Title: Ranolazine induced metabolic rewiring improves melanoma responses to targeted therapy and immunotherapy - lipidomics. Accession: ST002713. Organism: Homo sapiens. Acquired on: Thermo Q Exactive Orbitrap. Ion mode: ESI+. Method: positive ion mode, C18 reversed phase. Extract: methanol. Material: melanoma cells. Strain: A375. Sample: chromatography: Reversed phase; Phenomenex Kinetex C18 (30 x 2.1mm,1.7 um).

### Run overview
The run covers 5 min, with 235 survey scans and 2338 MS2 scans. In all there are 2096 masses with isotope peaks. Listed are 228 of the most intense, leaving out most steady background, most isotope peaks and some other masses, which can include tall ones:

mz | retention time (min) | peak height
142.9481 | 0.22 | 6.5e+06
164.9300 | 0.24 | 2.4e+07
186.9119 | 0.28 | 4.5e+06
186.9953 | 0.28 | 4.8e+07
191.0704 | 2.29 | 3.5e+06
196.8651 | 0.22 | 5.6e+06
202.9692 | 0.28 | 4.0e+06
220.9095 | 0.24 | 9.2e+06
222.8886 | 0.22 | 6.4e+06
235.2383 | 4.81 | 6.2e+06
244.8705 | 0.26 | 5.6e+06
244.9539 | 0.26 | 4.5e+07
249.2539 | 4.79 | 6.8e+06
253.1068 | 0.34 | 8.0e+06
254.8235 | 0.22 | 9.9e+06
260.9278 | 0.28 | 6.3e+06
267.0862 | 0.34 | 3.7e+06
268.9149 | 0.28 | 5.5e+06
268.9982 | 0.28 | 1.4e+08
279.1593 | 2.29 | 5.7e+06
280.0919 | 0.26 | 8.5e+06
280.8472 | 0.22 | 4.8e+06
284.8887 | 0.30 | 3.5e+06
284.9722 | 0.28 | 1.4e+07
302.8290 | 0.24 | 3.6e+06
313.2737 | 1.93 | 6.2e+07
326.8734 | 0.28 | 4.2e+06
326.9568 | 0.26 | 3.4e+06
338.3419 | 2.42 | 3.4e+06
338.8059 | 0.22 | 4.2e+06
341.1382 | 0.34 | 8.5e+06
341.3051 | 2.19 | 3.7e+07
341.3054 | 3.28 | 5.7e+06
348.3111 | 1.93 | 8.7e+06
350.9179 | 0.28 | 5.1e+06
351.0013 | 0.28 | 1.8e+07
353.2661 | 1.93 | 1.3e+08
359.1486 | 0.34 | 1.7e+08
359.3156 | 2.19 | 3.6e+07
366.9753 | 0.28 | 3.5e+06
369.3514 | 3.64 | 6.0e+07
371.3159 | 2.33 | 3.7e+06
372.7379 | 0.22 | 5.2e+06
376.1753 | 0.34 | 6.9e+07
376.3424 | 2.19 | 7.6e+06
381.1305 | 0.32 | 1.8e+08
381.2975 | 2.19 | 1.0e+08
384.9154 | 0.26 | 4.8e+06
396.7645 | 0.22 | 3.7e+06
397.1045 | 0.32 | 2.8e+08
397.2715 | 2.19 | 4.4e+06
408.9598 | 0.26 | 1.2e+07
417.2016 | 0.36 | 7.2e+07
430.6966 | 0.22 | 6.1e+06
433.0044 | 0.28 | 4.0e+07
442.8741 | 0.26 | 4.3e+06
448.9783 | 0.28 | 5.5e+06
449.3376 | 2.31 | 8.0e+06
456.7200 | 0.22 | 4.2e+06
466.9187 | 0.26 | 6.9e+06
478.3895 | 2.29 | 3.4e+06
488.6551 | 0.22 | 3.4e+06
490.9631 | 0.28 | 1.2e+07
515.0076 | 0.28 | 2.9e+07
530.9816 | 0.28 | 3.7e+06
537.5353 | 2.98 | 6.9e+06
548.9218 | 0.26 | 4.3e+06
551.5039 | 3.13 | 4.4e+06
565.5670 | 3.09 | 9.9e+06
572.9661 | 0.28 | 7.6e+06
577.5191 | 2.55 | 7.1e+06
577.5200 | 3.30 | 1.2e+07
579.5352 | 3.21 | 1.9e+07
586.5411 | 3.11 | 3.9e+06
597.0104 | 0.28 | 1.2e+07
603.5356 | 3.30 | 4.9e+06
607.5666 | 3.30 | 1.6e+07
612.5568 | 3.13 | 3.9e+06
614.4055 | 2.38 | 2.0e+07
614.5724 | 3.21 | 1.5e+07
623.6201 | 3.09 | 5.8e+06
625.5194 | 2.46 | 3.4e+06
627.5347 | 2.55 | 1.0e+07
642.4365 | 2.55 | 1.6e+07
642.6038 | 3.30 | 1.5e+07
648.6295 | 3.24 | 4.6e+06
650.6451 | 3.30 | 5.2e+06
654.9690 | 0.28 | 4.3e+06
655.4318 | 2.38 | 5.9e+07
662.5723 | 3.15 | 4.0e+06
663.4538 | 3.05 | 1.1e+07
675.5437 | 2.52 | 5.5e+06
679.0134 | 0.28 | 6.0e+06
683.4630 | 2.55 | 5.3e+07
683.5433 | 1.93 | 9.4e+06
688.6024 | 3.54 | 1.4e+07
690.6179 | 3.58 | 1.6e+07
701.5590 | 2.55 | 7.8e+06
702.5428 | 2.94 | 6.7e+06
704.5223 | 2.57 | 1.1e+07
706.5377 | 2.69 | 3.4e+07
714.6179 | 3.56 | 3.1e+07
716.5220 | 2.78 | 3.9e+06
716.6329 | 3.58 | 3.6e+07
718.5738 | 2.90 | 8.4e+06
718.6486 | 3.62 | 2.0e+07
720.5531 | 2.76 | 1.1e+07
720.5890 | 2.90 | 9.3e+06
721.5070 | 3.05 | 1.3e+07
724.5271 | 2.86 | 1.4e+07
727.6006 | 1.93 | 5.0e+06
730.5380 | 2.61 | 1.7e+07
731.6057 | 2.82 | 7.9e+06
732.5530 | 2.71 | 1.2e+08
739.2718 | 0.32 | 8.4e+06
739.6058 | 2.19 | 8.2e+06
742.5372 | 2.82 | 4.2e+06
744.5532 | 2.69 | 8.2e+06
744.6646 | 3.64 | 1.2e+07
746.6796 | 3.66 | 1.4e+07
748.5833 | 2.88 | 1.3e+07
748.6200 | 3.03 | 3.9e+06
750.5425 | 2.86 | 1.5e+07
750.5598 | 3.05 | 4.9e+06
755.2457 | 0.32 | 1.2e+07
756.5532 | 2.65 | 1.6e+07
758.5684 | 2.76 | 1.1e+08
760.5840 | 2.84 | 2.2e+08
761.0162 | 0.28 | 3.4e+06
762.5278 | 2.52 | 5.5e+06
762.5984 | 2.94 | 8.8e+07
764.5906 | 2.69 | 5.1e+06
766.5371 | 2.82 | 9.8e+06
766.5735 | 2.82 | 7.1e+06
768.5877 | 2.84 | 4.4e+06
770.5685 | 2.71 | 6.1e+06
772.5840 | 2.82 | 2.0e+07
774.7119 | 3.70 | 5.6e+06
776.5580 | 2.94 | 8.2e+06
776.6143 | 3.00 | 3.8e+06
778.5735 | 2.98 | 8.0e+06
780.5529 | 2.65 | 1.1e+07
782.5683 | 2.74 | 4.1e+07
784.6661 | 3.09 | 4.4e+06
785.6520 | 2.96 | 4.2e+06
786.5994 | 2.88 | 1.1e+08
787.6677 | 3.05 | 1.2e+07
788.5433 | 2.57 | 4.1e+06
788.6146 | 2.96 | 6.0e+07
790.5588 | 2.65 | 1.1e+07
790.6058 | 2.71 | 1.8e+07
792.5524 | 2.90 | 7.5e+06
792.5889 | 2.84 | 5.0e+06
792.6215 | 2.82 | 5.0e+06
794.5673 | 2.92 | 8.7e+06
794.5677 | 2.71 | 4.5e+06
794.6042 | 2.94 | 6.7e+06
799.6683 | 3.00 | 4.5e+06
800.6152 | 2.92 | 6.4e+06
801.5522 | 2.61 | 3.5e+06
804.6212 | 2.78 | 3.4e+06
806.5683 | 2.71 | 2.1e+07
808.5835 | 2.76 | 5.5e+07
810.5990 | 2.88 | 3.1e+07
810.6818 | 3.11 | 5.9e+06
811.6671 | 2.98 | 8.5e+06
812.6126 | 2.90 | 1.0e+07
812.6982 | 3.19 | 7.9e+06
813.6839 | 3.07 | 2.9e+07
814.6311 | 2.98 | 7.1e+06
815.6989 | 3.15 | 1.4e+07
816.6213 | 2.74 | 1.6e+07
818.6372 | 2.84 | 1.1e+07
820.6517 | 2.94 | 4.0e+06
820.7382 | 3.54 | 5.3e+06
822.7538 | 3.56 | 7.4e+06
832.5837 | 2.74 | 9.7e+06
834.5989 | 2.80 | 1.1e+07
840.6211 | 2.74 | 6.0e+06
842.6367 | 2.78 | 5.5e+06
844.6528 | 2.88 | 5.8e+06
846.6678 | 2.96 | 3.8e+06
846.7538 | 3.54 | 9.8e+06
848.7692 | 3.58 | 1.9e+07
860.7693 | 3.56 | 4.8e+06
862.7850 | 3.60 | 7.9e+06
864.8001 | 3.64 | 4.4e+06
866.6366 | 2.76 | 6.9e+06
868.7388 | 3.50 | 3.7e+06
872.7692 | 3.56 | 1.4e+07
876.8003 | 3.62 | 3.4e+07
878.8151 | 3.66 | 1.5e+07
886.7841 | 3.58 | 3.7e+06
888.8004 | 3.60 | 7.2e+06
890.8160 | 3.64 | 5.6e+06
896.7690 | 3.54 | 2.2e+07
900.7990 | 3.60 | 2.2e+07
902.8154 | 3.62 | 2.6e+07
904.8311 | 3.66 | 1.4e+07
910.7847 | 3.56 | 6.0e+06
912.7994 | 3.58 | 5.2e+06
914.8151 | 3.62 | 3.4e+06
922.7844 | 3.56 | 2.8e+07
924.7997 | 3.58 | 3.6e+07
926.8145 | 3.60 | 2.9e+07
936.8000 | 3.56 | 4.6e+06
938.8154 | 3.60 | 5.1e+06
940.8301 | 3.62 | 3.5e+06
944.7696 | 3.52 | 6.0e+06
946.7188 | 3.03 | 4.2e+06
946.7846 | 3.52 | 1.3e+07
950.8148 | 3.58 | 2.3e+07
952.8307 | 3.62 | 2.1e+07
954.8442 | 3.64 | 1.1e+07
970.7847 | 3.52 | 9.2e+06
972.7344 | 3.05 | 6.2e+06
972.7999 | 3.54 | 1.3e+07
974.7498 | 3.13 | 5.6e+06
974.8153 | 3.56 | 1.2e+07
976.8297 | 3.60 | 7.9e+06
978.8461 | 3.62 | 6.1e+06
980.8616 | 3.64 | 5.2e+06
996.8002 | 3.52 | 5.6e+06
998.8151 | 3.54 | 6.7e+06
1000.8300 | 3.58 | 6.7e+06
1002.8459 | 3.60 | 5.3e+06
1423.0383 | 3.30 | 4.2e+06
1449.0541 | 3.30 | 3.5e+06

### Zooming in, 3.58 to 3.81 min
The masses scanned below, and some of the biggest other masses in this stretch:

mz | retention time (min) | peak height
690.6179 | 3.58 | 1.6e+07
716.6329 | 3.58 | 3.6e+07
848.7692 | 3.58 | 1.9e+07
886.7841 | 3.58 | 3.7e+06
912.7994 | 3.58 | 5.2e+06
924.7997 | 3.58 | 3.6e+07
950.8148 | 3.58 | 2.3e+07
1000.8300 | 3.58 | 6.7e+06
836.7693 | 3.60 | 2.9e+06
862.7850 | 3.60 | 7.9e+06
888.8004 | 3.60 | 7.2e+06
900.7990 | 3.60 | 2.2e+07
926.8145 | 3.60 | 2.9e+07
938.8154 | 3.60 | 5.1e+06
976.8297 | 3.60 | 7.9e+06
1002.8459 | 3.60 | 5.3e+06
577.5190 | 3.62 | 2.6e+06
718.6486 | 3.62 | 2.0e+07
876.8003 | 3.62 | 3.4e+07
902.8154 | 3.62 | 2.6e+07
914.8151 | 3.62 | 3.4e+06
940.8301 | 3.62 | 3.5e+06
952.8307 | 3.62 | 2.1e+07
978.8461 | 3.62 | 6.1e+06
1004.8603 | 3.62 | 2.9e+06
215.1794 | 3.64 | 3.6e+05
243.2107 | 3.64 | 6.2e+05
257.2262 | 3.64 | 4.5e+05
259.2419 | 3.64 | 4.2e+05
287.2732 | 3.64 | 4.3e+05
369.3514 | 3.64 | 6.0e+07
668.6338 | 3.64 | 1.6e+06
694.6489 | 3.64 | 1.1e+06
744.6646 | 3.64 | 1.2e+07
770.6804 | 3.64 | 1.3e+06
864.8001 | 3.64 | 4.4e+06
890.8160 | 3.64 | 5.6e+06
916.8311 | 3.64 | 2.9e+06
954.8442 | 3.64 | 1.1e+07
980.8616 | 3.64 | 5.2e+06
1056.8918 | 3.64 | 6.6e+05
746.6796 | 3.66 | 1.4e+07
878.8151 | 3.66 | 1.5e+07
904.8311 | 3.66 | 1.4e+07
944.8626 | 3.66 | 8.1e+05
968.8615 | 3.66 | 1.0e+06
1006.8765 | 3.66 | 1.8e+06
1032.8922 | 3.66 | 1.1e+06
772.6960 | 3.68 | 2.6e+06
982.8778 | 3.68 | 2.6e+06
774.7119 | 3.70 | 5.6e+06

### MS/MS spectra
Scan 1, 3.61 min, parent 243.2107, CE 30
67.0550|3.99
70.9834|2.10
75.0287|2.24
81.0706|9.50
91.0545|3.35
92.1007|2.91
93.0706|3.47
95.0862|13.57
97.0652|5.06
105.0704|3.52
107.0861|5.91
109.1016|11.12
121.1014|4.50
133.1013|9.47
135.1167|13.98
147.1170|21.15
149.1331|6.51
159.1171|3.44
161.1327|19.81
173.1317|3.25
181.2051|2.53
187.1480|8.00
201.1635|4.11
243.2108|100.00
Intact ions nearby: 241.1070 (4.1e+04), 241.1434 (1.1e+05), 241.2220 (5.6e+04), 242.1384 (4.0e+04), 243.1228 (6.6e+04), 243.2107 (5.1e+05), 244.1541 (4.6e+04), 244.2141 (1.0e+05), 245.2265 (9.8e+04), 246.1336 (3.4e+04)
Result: The ion is C18H27+.
Fragment ions:
- m/z 67.0550 C5H7+ (C13H20 lost)
- m/z 81.0706 C6H9+ (C12H18 lost)
- m/z 91.0545 C7H7+ (C11H20 lost)
- m/z 93.0706 C7H9+ (C11H18 lost)
- m/z 95.0862 C7H11+ (C11H16 lost)
- m/z 105.0704 C8H9+ (C10H18 lost)
- m/z 107.0861 C8H11+ (C10H16 lost)
- m/z 109.1016 C8H13+ (C10H14 lost)
- m/z 121.1014 C9H13+ (C9H14 lost)
- m/z 133.1013 C10H13+ (C8H14 lost)
- m/z 135.1167 C10H15+ (C8H12 lost)
- m/z 147.1170 C11H15+ (C7H12 lost)
- m/z 149.1331 C11H17+ (C7H10 lost)
- m/z 159.1171 C12H15+ (C6H12 lost)
- m/z 161.1327 C12H17+ (C6H10 lost)
- m/z 243.2108 precursor

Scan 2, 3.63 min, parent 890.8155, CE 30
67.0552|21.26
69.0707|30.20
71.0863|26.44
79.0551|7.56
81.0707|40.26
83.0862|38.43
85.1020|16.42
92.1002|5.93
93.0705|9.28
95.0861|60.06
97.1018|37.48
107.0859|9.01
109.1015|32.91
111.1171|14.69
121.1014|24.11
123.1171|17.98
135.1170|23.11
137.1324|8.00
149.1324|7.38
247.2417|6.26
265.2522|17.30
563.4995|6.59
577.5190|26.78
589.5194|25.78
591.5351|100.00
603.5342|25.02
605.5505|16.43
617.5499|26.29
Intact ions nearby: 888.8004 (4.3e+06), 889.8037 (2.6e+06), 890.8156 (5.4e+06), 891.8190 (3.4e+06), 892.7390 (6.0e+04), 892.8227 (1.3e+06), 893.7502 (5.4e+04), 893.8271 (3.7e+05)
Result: Level 3: TG 53:2 | C56H104O6 | [M+NH4]+. Only the total of carbons and double bonds is known.
Fragment ions:
- m/z 67.0552 C5H7+
- m/z 69.0707 C5H9+
- m/z 71.0863 C5H11+
- m/z 79.0551 C6H7+
- m/z 81.0707 C6H9+
- m/z 83.0862 C6H11+
- m/z 85.1020 C6H13+
- m/z 93.0705 C7H9+
- m/z 95.0861 C7H11+
- m/z 97.1018 C7H13+
- m/z 107.0859 C8H11+
- m/z 109.1015 C8H13+
- m/z 111.1171 C8H15+
- m/z 121.1014 C9H13+
- m/z 123.1171 C9H15+
- m/z 135.1170 C10H15+
- m/z 137.1324 C10H17+
- m/z 149.1324 C11H17+

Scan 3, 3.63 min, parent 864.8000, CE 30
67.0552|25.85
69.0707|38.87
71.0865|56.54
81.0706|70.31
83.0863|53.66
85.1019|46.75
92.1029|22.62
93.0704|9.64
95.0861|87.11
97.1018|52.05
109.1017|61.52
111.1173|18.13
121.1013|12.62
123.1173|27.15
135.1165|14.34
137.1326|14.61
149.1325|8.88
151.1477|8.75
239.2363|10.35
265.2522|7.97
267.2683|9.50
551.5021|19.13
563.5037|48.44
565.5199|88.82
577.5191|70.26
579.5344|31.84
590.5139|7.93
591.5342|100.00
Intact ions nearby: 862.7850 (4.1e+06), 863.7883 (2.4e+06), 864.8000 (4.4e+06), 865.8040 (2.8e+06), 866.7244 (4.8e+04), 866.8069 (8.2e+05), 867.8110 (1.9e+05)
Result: [M+NH4]+ of TG 51:1, C54H102O6 (rule-based lipid annotation).
Fragment ions:
- m/z 67.0552 C5H7+
- m/z 69.0707 C5H9+
- m/z 71.0865 C5H11+
- m/z 81.0706 C6H9+
- m/z 83.0863 C6H11+
- m/z 85.1019 C6H13+
- m/z 93.0704 C7H9+
- m/z 95.0861 C7H11+
- m/z 97.1018 C7H13+
- m/z 109.1017 C8H13+
- m/z 111.1173 C8H15+
- m/z 121.1013 C9H13+
- m/z 123.1173 C9H15+
- m/z 137.1326 C10H17+
- m/z 149.1325 C11H17+
- m/z 565.5199 C36H69O4+

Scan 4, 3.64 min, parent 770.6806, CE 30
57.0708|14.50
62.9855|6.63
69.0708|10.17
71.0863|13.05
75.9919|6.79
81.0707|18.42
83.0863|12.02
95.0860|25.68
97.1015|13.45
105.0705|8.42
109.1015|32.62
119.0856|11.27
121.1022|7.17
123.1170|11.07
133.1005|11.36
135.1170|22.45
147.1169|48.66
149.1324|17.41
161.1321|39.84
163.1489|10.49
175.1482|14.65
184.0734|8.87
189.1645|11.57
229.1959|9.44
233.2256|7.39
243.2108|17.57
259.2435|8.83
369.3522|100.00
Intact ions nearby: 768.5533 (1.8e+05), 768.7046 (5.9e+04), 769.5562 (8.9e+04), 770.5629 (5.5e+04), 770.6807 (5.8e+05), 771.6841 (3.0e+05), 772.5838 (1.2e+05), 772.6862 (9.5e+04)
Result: Likely formula C53H84O2 ([M+NH4]+, ion C53H88NO2+). Likely class: Steroids and steroid derivatives.
Fragment ions:
- m/z 57.0708 C4H9+
- m/z 69.0708 C5H9+
- m/z 71.0863 C5H11+
- m/z 81.0707 C6H9+
- m/z 83.0863 C6H11+
- m/z 95.0860 C7H11+
- m/z 97.1015 C7H13+
- m/z 105.0705 C8H9+
- m/z 109.1015 C8H13+
- m/z 119.0856 C9H11+
- m/z 121.1022 C9H13+
- m/z 123.1170 C9H15+
- m/z 135.1170 C10H15+
- m/z 147.1169 C11H15+
- m/z 149.1324 C11H17+
- m/z 163.1489 C12H19+
- m/z 175.1482 C13H19+
- m/z 189.1645 C14H21+
- m/z 229.1959 C17H25+
- m/z 259.2435 C19H31+
- m/z 369.3522 C27H45+

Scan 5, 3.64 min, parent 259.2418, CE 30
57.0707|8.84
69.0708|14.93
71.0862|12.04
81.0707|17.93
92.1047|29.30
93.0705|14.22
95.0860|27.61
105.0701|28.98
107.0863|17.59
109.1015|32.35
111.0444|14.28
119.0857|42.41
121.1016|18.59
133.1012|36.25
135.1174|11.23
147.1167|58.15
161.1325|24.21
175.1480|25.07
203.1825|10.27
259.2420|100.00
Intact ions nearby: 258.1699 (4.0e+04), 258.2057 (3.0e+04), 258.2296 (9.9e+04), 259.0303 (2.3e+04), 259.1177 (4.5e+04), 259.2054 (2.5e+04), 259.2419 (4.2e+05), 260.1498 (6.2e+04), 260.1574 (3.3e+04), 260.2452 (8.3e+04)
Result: The ion is C19H31+.
Fragment ions:
- m/z 57.0707 C4H9+
- m/z 69.0708 C5H9+ (C14H22 lost)
- m/z 71.0862 C5H11+ (C14H20 lost)
- m/z 81.0707 C6H9+ (C13H22 lost)
- m/z 93.0705 C7H9+ (C12H22 lost)
- m/z 95.0860 C7H11+ (C12H20 lost)
- m/z 105.0701 C8H9+ (C11H22 lost)
- m/z 107.0863 C8H11+ (C11H20 lost)
- m/z 109.1015 C8H13+ (C11H18 lost)
- m/z 119.0857 C9H11+ (C10H20 lost)
- m/z 121.1016 C9H13+ (C10H18 lost)
- m/z 133.1012 C10H13+ (C9H18 lost)
- m/z 135.1174 C10H15+ (C9H16 lost)
- m/z 161.1325 C12H17+ (C7H14 lost)
- m/z 259.2420 precursor

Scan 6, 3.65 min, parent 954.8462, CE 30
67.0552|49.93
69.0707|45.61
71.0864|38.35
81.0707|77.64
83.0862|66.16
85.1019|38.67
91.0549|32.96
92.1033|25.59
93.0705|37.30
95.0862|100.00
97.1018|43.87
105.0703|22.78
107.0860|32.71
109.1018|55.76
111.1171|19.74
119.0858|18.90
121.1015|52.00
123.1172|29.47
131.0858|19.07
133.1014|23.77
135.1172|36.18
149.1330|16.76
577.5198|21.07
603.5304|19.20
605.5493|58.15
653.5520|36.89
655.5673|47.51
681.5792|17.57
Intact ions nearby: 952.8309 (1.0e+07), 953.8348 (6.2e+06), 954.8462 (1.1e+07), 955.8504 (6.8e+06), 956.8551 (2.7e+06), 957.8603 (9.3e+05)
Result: Likely formula C61H108O6 ([M+NH4]+, ion C61H112NO6+). Likely class: Glycerolipids.
Fragment ions:
- m/z 67.0552 C5H7+
- m/z 69.0707 C5H9+
- m/z 71.0864 C5H11+
- m/z 81.0707 C6H9+
- m/z 83.0862 C6H11+
- m/z 85.1019 C6H13+
- m/z 91.0549 C7H7+
- m/z 93.0705 C7H9+
- m/z 95.0862 C7H11+
- m/z 97.1018 C7H13+
- m/z 105.0703 C8H9+
- m/z 107.0860 C8H11+
- m/z 109.1018 C8H13+
- m/z 111.1171 C8H15+
- m/z 119.0858 C9H11+
- m/z 121.1015 C9H13+
- m/z 123.1172 C9H15+
- m/z 131.0858 C10H11+
- m/z 133.1014 C10H13+
- m/z 135.1172 C10H15+
- m/z 149.1330 C11H17+
- m/z 577.5198 C37H69O4+
- m/z 653.5520 C43H73O4+
- m/z 655.5673 C43H75O4+

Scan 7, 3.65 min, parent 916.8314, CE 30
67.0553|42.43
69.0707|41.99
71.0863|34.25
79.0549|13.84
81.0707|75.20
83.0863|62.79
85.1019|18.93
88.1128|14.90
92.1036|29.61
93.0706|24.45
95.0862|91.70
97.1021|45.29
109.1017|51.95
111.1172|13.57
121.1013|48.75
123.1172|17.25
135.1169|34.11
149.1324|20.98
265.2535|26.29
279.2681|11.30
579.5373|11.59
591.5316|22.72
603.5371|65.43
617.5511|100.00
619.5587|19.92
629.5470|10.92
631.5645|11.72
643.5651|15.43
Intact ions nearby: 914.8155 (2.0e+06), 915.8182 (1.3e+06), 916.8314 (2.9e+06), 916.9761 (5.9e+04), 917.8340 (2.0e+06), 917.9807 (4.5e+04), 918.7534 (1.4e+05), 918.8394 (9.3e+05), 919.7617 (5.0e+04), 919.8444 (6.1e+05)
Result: The ion is C58H110NO6+.
Fragment ions:
- m/z 67.0553 C5H7+
- m/z 69.0707 C5H9+
- m/z 71.0863 C5H11+
- m/z 79.0549 C6H7+
- m/z 81.0707 C6H9+
- m/z 83.0863 C6H11+
- m/z 85.1019 C6H13+
- m/z 93.0706 C7H9+
- m/z 95.0862 C7H11+
- m/z 97.1021 C7H13+
- m/z 109.1017 C8H13+
- m/z 111.1172 C8H15+
- m/z 121.1013 C9H13+
- m/z 123.1172 C9H15+
- m/z 135.1169 C10H15+
- m/z 149.1324 C11H17+
- m/z 265.2535 C18H33O+
- m/z 579.5373 C37H71O4+
- m/z 603.5371 C39H71O4+
- m/z 617.5511 C40H73O4+
- m/z 619.5587 C39H73NO4+•

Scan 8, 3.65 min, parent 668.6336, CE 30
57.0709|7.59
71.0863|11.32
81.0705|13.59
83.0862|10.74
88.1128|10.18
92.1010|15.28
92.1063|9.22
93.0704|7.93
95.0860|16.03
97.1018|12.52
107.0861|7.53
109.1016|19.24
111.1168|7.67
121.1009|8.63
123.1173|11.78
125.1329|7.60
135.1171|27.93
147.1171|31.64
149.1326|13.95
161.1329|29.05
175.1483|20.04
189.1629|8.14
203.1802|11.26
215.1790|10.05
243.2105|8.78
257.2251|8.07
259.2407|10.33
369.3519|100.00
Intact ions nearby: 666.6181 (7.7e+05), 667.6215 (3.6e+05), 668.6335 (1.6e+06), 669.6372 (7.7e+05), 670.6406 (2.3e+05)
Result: The ion is C45H82NO2+.
Fragment ions:
- m/z 57.0709 C4H9+
- m/z 71.0863 C5H11+
- m/z 81.0705 C6H9+
- m/z 83.0862 C6H11+
- m/z 93.0704 C7H9+
- m/z 95.0860 C7H11+
- m/z 97.1018 C7H13+
- m/z 107.0861 C8H11+
- m/z 109.1016 C8H13+
- m/z 111.1168 C8H15+
- m/z 121.1009 C9H13+
- m/z 123.1173 C9H15+
- m/z 125.1329 C9H17+
- m/z 135.1171 C10H15+
- m/z 147.1171 C11H15+
- m/z 149.1326 C11H17+
- m/z 161.1329 C12H17+
- m/z 175.1483 C13H19+
- m/z 203.1802 C15H23+

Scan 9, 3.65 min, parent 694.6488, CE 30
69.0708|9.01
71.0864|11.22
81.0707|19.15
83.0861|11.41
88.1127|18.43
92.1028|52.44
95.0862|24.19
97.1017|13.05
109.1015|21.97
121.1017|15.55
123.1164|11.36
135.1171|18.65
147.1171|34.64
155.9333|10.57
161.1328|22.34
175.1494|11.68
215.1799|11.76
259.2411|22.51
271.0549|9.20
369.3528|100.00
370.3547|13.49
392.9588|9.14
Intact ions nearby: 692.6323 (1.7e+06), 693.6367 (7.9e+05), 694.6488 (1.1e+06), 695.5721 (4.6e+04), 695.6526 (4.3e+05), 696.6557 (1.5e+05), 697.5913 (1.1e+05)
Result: The ion is C47H84NO2+.
Fragment ions:
- m/z 69.0708 C5H9+
- m/z 71.0864 C5H11+
- m/z 81.0707 C6H9+
- m/z 83.0861 C6H11+
- m/z 95.0862 C7H11+
- m/z 97.1017 C7H13+
- m/z 109.1015 C8H13+
- m/z 121.1017 C9H13+
- m/z 135.1171 C10H15+
- m/z 147.1171 C11H15+
- m/z 161.1328 C12H17+
- m/z 175.1494 C13H19+
- m/z 215.1799 C16H23+
- m/z 369.3528 C27H45+

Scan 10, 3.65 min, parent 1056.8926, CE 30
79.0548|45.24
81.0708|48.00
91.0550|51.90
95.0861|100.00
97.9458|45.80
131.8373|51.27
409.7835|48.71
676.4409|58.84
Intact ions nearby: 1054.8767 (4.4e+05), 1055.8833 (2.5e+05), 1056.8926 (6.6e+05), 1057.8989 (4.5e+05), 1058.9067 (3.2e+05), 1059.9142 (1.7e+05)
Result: Ion formula probably C67H119NNaO6+. Another ion of the same compound would help confirm this.
Fragment ions:
- m/z 79.0548 C6H7+
- m/z 81.0708 C6H9+
- m/z 91.0550 C7H7+
- m/z 95.0861 C7H11+

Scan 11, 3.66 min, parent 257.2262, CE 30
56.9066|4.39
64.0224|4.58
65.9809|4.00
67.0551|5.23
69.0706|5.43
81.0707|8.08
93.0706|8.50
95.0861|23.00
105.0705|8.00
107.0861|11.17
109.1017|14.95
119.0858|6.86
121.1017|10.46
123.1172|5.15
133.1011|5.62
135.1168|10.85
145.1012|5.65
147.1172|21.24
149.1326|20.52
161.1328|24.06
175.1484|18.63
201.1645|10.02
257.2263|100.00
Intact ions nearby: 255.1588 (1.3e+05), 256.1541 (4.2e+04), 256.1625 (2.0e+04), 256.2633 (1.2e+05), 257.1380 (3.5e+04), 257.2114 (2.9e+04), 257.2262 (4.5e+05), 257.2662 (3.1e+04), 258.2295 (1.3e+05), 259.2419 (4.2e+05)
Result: Losses from the precursor: C4H8 to 201.1645. Formula candidates: C19H29+ 0.85. Assuming C19H29+: assigned ions: 201.1645 C15H21+, 175.1484 C13H19+, 161.1328 C12H17+, 149.1326 C11H17+, 147.1172 C11H15+, 145.1012 C11H13+, 135.1168 C10H15+, 133.1011 C10H13+, 123.1172 C9H15+, 121.1017 C9H13+, 119.0858 C9H11+, 109.1017 C8H13+, 107.0861 C8H11+, 105.0705 C8H9+, 95.0861 C7H11+, 93.0706 C7H9+, 81.0707 C6H9+, 69.0706 C5H9+, 67.0551 C5H7+.

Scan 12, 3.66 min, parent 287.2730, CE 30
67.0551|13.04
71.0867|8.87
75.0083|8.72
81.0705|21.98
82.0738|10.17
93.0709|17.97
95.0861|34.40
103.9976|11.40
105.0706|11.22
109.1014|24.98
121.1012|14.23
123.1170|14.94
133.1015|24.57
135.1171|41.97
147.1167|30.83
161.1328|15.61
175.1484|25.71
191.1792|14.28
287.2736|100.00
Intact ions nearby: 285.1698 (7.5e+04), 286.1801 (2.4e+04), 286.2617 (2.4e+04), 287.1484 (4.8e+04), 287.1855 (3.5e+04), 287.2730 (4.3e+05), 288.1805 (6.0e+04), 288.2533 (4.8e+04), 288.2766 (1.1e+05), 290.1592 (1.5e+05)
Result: The ion is C21H35+.
Fragment ions:
- m/z 67.0551 C5H7+
- m/z 71.0867 C5H11+
- m/z 81.0705 C6H9+
- m/z 93.0709 C7H9+ (C14H26 lost)
- m/z 95.0861 C7H11+ (C14H24 lost)
- m/z 105.0706 C8H9+ (C13H26 lost)
- m/z 109.1014 C8H13+ (C13H22 lost)
- m/z 121.1012 C9H13+ (C12H22 lost)
- m/z 123.1170 C9H15+ (C12H20 lost)
- m/z 133.1015 C10H13+ (C11H22 lost)
- m/z 135.1171 C10H15+ (C11H20 lost)
- m/z 161.1328 C12H17+ (C9H18 lost)
- m/z 175.1484 C13H19+ (C8H16 lost)
- m/z 287.2736 precursor

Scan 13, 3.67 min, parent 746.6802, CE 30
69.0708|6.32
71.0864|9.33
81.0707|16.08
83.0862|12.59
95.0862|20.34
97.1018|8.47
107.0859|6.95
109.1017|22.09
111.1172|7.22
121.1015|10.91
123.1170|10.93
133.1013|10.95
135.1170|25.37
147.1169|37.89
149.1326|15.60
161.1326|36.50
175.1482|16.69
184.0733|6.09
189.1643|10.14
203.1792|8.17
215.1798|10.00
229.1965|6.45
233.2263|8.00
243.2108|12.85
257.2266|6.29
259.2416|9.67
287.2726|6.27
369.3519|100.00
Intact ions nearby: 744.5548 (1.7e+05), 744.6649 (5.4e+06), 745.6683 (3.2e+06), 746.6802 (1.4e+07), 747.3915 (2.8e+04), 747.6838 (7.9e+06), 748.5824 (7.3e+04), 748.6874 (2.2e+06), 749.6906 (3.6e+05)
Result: Level 3: CE 24:4 | C51H84O2 | [M+NH4]+. The chain is known only by its carbons and double bonds.
Fragment ions:
- m/z 69.0708 C5H9+
- m/z 71.0864 C5H11+
- m/z 81.0707 C6H9+
- m/z 83.0862 C6H11+
- m/z 95.0862 C7H11+
- m/z 97.1018 C7H13+
- m/z 107.0859 C8H11+
- m/z 109.1017 C8H13+
- m/z 111.1172 C8H15+
- m/z 121.1015 C9H13+
- m/z 123.1170 C9H15+
- m/z 133.1013 C10H13+
- m/z 135.1170 C10H15+
- m/z 147.1169 C11H15+
- m/z 149.1326 C11H17+
- m/z 161.1326 C12H17+
- m/z 175.1482 C13H19+
- m/z 189.1643 C14H21+
- m/z 215.1798 C16H23+
- m/z 229.1965 C17H25+

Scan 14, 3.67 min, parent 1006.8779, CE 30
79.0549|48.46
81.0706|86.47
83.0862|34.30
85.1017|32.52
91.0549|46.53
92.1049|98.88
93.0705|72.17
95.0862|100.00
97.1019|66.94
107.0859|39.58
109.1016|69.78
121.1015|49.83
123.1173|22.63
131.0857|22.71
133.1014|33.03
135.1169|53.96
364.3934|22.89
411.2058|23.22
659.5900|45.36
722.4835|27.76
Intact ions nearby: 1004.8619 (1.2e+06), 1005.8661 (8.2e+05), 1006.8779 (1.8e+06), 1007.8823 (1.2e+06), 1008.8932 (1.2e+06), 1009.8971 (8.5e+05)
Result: The ion is C65H116NO6+.
Fragment ions:
- m/z 79.0549 C6H7+
- m/z 81.0706 C6H9+
- m/z 83.0862 C6H11+
- m/z 85.1017 C6H13+
- m/z 91.0549 C7H7+
- m/z 93.0705 C7H9+
- m/z 95.0862 C7H11+
- m/z 97.1019 C7H13+
- m/z 107.0859 C8H11+
- m/z 109.1016 C8H13+
- m/z 121.1015 C9H13+
- m/z 123.1173 C9H15+
- m/z 131.0857 C10H11+
- m/z 133.1014 C10H13+
- m/z 135.1169 C10H15+
- m/z 659.5900 C42H77NO4+•

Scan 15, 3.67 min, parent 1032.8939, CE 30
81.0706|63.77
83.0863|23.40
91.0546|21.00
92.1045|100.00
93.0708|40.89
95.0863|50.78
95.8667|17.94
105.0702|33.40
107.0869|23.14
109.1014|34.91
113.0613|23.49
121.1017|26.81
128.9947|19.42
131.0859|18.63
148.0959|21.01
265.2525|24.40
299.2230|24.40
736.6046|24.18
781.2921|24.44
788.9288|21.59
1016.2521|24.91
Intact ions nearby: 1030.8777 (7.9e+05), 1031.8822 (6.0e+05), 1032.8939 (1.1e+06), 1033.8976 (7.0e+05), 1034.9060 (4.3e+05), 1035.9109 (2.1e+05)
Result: Ion formula probably C67H118NO6+.
Fragment ions:
- m/z 81.0706 C6H9+
- m/z 83.0863 C6H11+
- m/z 91.0546 C7H7+
- m/z 93.0708 C7H9+
- m/z 95.0863 C7H11+
- m/z 105.0702 C8H9+
- m/z 107.0869 C8H11+
- m/z 109.1014 C8H13+
- m/z 113.0613 C6H9O2+
- m/z 121.1017 C9H13+
- m/z 131.0859 C10H11+
- m/z 299.2230 C17H31O4+
- m/z 736.6046 C48H80O5+•

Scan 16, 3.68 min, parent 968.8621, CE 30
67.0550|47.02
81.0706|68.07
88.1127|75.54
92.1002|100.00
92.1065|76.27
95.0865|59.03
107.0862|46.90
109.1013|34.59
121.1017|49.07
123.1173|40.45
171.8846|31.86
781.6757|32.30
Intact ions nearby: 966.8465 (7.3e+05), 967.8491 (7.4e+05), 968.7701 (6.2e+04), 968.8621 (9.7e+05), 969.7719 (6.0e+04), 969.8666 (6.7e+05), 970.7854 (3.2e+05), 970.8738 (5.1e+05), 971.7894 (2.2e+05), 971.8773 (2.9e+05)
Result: Ion formula probably C62H114NO6+.
Fragment ions:
- m/z 67.0550 C5H7+
- m/z 81.0706 C6H9+
- m/z 95.0865 C7H11+
- m/z 107.0862 C8H11+
- m/z 109.1013 C8H13+
- m/z 121.1017 C9H13+
- m/z 123.1173 C9H15+
- m/z 781.6757 C51H89O5+ (C11H25NO lost)

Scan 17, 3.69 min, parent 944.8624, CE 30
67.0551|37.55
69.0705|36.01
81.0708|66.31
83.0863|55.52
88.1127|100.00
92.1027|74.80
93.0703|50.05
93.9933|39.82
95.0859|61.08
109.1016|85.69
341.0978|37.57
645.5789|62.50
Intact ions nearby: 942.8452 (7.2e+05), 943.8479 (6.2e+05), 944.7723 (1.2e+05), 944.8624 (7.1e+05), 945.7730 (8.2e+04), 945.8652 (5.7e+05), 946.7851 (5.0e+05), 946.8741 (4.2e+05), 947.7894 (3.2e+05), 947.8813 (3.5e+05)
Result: Ion formula probably C60H114NO6+.
Fragment ions:
- m/z 67.0551 C5H7+
- m/z 69.0705 C5H9+
- m/z 81.0708 C6H9+
- m/z 83.0863 C6H11+
- m/z 93.0703 C7H9+
- m/z 95.0859 C7H11+
- m/z 109.1016 C8H13+

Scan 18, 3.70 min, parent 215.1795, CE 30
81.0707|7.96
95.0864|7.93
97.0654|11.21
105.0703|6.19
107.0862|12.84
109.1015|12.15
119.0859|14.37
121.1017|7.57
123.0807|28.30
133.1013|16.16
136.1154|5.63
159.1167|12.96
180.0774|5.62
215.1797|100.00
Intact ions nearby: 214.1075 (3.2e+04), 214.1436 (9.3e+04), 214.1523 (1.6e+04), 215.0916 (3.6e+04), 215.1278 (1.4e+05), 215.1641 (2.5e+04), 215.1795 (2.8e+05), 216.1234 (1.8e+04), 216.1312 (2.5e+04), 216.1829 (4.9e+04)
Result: Comes out with scan 13, which has this ion among its fragments, so it may be a piece formed before the scan. Going by this scan only: The ion is C16H23+.
Fragment ions:
- m/z 81.0707 C6H9+ (C10H14 lost)
- m/z 95.0864 C7H11+ (C9H12 lost)
- m/z 105.0703 C8H9+ (C8H14 lost)
- m/z 107.0862 C8H11+ (C8H12 lost)
- m/z 109.1015 C8H13+ (C8H10 lost)
- m/z 119.0859 C9H11+ (C7H12 lost)
- m/z 121.1017 C9H13+ (C7H10 lost)
- m/z 133.1013 C10H13+ (C6H10 lost)
- m/z 215.1797 precursor

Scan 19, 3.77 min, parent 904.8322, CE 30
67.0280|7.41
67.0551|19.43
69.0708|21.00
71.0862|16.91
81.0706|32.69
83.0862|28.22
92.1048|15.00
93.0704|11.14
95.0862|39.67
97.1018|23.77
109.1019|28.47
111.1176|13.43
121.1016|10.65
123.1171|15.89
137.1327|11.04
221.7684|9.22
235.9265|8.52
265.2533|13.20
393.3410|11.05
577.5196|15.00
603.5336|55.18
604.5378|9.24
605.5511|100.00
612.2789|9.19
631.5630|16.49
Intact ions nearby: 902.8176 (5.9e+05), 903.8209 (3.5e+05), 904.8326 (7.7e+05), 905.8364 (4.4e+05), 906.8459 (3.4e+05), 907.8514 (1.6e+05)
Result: The ion is C57H110NO6+. Likely class: Glycerolipids.
Fragment ions:
- m/z 67.0551 C5H7+
- m/z 69.0708 C5H9+
- m/z 71.0862 C5H11+
- m/z 81.0706 C6H9+
- m/z 83.0862 C6H11+
- m/z 93.0704 C7H9+
- m/z 95.0862 C7H11+
- m/z 97.1018 C7H13+
- m/z 109.1019 C8H13+
- m/z 111.1176 C8H15+
- m/z 121.1016 C9H13+
- m/z 123.1171 C9H15+
- m/z 137.1327 C10H17+
- m/z 265.2533 C18H33O+
- m/z 393.3410 C28H43N+•

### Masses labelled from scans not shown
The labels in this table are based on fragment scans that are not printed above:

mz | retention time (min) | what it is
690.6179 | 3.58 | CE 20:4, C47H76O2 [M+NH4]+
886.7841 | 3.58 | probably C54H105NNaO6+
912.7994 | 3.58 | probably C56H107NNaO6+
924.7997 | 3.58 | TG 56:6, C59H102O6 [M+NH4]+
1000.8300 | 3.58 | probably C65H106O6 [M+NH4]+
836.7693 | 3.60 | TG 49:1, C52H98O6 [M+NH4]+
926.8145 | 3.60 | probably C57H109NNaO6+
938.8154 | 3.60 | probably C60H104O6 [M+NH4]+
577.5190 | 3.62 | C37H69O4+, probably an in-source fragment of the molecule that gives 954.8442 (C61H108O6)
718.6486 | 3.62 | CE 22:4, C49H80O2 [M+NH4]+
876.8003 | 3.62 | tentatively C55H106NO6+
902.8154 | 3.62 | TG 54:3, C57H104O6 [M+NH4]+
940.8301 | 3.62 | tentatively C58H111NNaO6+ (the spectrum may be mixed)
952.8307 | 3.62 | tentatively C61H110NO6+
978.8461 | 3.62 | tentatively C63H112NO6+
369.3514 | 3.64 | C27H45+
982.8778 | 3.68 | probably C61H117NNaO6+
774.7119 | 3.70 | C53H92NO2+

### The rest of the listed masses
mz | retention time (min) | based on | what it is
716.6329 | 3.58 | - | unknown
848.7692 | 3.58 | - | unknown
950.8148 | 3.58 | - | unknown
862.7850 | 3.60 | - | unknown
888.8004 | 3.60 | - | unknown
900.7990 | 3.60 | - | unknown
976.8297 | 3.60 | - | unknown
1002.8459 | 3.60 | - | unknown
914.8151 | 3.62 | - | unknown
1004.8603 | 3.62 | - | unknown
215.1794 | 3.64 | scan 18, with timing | C16H23+, probably an in-source fragment of the molecule that gives 746.6796 (CE 24:4)
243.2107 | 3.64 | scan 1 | C18H27+
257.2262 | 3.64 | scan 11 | unknown
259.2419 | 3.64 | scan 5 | C19H31+
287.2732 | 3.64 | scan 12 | C21H35+
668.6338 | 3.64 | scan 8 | C45H82NO2+
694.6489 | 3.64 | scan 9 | C47H84NO2+
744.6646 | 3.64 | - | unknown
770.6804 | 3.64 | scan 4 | probably C53H84O2 [M+NH4]+
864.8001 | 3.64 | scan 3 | TG 51:1, C54H102O6 [M+NH4]+
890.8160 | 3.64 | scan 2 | TG 53:2, C56H104O6 [M+NH4]+
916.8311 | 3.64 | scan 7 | C58H110NO6+
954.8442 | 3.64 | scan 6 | probably C61H108O6 [M+NH4]+
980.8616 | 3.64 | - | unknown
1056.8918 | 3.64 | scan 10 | tentatively C67H119NNaO6+
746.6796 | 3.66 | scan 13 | CE 24:4, C51H84O2 [M+NH4]+
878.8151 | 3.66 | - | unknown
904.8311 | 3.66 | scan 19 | C57H110NO6+
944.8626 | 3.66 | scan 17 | tentatively C60H114NO6+
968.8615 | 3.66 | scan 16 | tentatively C62H114NO6+
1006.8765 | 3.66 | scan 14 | C65H116NO6+
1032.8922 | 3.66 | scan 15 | tentatively C67H118NO6+
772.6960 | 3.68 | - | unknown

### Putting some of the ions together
- At 3.64 min, 2 masses probably come from one molecule, C61H108O6: 954.8442 [M+NH4]+ and 577.5190 fragment.
- At 3.66 min, 2 masses probably come from one molecule, CE 24:4 (C51H84O2): 746.6796 [M+NH4]+ and 215.1794 fragment.